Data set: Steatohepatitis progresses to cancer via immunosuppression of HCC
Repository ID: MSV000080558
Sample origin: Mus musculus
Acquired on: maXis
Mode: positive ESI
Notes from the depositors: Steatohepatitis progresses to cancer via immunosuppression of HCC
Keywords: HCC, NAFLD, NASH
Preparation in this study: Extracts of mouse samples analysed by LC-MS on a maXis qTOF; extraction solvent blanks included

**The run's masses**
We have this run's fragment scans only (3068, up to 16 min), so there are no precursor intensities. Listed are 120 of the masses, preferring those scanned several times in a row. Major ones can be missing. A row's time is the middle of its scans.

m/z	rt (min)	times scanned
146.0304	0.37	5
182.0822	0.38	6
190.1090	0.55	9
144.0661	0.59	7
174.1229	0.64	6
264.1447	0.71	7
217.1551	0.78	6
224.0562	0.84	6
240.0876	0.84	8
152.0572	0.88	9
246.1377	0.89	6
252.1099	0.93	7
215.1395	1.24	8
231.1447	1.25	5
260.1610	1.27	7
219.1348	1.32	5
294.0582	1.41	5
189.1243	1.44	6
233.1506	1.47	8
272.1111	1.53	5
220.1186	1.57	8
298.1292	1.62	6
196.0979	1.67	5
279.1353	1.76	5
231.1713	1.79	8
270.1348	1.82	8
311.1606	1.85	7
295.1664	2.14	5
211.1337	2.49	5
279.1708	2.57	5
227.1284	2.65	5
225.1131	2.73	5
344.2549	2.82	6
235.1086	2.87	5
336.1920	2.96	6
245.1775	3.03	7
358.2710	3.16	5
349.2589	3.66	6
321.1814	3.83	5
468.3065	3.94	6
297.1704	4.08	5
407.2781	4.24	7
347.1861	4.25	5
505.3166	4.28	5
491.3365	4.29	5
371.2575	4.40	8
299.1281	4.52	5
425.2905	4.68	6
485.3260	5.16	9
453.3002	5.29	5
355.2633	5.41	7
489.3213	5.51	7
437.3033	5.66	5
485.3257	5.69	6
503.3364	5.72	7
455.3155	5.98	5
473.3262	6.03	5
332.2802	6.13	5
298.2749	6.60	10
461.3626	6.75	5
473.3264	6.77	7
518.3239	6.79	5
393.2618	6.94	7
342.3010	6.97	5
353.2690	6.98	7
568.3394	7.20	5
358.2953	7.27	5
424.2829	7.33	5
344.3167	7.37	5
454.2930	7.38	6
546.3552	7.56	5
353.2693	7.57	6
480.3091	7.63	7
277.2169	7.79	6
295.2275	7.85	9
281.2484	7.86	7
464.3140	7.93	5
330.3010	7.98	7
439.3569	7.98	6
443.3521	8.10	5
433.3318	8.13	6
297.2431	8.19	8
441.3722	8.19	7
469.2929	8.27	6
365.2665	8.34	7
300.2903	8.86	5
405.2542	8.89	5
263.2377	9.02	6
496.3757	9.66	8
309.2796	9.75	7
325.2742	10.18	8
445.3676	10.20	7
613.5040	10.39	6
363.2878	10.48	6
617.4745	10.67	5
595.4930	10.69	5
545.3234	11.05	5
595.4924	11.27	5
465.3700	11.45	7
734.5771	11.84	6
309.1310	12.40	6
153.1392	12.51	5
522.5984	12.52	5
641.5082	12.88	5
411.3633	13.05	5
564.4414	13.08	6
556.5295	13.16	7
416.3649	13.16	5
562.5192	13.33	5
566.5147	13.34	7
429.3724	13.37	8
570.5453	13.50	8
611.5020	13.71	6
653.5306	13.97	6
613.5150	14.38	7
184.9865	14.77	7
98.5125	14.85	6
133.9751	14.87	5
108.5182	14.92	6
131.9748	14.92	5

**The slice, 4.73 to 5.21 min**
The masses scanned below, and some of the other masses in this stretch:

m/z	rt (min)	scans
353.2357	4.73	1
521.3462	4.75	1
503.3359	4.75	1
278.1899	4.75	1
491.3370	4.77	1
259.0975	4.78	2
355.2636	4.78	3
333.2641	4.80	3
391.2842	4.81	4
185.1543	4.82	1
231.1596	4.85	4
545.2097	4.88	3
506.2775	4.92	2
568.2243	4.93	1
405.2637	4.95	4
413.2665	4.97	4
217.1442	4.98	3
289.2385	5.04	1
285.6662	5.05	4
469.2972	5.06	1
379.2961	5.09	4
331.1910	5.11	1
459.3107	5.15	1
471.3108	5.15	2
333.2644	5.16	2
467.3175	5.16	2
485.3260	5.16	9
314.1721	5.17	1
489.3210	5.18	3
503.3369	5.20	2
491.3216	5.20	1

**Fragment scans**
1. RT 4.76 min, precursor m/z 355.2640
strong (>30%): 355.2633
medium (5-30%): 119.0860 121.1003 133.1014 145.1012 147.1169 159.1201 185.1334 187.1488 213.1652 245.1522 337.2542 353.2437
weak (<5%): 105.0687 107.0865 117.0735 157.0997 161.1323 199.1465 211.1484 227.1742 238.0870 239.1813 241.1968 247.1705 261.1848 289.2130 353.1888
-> The ion is C24H35O2+. May be an in-source fragment. Confidence 1.00.

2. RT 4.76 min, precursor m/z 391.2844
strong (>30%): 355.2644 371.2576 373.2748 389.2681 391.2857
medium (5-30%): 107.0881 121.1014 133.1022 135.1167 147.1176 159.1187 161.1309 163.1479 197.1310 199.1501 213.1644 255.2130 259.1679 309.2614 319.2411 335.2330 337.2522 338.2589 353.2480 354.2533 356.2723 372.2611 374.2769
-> The ion is C24H39O4+. Confidence 1.00. Likely class: Steroids and steroid derivatives.

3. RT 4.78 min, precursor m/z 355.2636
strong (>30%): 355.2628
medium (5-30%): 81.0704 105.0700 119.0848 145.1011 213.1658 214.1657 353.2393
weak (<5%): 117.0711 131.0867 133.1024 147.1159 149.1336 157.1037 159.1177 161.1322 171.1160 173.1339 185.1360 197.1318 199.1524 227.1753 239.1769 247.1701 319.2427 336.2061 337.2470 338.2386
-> The ion is C24H35O2+. May be an in-source fragment. Confidence 1.00.

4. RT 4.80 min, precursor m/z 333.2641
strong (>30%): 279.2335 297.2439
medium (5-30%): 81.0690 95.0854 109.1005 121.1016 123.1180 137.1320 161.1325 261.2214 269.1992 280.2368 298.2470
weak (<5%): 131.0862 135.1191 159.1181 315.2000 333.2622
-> Ion C18H37O5+, likely [M+H]+ of C18H36O5; structure open. Confidence 0.98. Likely class: Fatty Acyls.

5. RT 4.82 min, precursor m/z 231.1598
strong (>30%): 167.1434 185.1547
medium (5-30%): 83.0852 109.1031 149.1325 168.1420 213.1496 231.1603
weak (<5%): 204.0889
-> Ion C12H23O4+, likely [M+H]+ of C12H22O4; structure open. Confidence 0.97.

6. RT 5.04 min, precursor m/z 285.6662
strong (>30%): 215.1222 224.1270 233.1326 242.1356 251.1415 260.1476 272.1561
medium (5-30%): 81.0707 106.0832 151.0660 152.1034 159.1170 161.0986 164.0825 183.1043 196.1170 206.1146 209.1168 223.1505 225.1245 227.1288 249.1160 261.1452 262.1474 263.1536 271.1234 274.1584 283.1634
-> Fragments with one fitting formula: 81.0707 C6H9+. Formula: undetermined. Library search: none.

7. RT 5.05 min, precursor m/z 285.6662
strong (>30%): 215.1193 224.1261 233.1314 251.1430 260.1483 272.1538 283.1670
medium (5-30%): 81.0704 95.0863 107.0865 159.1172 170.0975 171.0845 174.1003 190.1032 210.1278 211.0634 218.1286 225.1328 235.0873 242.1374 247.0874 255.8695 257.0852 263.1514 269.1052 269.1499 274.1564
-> Fragments with one fitting formula: 81.0704 C6H9+. Formula: undetermined. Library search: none.

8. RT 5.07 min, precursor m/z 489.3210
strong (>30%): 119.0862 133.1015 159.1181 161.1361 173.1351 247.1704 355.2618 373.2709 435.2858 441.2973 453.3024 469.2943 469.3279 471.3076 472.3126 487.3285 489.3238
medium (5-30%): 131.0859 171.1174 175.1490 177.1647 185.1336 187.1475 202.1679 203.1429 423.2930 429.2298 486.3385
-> The ion is C29H45O6+. Confidence 0.91.

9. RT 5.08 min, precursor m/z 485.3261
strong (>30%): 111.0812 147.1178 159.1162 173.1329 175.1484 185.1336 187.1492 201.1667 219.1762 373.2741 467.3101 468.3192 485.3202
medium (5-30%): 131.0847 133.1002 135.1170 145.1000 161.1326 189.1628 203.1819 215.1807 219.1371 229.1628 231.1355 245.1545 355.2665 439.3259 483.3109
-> Fragments with one fitting formula: 173.1329 C13H17+, 147.1178 C11H15+, 135.1170 C10H15+. Formula: undetermined. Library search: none.

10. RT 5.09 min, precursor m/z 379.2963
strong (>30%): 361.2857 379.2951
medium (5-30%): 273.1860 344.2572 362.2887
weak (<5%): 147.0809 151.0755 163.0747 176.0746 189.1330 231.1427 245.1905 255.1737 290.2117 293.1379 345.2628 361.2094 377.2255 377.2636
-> Neutral losses: H2O to 361.2857. Ion C22H39N2O3+, likely [M+H]+ of C22H38N2O3; structure open. Confidence 0.78.

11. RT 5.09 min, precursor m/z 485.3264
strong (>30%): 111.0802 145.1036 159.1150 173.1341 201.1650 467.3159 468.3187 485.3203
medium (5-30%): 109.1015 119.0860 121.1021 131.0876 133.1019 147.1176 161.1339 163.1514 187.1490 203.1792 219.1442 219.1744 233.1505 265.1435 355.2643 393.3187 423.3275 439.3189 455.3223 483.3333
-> Neutral losses: H2O to 467.3159, CH2O2 to 439.3189. Fragments with one fitting formula: 161.1339 C12H17+, 147.1176 C11H15+, 133.1019 C10H13+, 121.1021 C9H13+, 109.1015 C8H13+. Formula: undetermined. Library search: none.

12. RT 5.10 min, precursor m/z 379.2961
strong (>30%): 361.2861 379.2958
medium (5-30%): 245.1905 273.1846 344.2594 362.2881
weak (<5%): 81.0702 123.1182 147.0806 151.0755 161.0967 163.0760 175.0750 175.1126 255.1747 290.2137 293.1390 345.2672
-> Ion C22H39N2O3+, likely [M+H]+ of C22H38N2O3; structure open. Confidence 0.79.

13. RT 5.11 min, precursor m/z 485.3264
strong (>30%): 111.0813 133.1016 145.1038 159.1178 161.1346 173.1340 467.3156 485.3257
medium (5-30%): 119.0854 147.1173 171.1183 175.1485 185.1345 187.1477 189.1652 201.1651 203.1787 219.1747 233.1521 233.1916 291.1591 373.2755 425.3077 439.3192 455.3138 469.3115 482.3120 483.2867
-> The ion is C30H45O5+. Confidence 0.97.

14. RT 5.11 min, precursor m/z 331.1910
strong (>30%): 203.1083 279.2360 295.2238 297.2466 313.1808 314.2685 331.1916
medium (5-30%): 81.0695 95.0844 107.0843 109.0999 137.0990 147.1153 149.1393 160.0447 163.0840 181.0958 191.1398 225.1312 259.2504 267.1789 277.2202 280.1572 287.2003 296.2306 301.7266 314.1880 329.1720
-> Neutral losses: H2O to 313.1808, CO2 to 287.2003. Ion formula probably C20H27O4+. Some main peaks are unassigned, so the spectrum may be mixed.

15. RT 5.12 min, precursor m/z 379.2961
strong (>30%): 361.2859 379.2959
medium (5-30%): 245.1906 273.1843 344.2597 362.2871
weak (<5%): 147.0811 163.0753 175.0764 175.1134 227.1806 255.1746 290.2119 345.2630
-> Ion formula probably C22H39N2O3+. Confidence 0.81.

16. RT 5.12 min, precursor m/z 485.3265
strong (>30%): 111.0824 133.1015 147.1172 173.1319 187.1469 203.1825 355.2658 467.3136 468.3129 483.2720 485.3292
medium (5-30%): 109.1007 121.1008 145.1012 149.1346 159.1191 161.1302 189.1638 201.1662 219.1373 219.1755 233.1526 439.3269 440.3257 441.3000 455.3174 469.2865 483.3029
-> The ion is C30H45O5+. Confidence 0.97.

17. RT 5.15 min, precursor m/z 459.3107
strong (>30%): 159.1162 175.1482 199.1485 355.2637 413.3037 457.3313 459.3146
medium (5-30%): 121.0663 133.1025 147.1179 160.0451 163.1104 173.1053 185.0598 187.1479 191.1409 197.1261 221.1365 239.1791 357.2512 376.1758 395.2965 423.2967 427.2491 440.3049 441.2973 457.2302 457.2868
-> Neutral losses: CH2O2 to 413.3037, CH2O2 + H2O to 395.2965. The ion is C28H43O5+.

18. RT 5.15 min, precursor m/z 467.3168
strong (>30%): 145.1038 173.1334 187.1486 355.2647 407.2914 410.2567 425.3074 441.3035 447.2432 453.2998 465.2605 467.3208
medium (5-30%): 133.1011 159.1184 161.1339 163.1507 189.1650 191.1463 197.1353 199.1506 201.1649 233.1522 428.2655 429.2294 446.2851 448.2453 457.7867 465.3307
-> The ion is C30H43O4+. Confidence 0.95.

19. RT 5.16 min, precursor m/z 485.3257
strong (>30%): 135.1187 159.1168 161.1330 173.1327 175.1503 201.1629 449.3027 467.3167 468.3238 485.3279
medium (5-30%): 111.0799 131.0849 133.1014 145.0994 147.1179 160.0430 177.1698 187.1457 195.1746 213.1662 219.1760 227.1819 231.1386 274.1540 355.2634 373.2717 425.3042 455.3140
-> Neutral losses: H2O to 467.3167, CH2O to 455.3140, 2 H2O to 449.3027, C2H4O2 to 425.3042. Ion C30H45O5+, likely [M+H]+ of C30H44O5; structure open. Confidence 0.72.

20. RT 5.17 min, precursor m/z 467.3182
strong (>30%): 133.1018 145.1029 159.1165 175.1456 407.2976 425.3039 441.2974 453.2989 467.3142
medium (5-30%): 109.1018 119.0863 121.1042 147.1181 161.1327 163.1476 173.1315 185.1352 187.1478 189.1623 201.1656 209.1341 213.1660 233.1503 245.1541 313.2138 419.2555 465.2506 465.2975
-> Neutral losses: C2H4O2 to 407.2976. Ion formula probably C30H43O4+. This ion alone may not settle the call. Confidence 0.72.

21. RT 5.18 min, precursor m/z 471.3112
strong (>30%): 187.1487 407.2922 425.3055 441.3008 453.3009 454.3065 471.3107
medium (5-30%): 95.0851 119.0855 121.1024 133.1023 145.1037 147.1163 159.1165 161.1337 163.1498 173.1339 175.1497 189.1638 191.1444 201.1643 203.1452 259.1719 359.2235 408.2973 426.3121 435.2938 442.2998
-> The ion is C29H43O5+. Confidence 1.00.

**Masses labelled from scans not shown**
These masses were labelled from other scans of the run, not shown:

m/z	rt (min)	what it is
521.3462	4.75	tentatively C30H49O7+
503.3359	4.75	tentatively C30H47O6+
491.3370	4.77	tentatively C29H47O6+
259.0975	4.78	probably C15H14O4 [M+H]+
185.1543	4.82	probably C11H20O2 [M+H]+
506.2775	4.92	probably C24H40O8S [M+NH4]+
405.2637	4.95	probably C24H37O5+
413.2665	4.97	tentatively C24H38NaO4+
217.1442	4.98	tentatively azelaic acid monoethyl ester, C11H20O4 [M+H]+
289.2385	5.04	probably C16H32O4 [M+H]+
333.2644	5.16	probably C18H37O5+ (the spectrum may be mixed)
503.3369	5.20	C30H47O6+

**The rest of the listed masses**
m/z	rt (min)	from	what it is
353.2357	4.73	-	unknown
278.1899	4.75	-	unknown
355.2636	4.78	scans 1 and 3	C24H35O2+
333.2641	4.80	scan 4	probably C18H36O5 [M+H]+
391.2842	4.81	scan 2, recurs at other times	C24H39O4+ (perhaps background, or a peak's tail)
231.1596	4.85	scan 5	probably C12H22O4 [M+H]+
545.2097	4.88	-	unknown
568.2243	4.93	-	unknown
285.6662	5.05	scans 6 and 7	unknown
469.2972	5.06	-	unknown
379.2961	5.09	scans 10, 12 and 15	probably C22H38N2O3 [M+H]+
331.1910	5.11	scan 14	tentatively C20H27O4+ (the spectrum may be mixed)
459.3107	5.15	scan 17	probably C28H43O5+
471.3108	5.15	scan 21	C29H43O5+
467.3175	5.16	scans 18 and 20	C30H43O4+
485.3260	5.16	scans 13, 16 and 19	probably C30H44O5 [M+H]+
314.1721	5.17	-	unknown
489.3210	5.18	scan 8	C29H45O6+
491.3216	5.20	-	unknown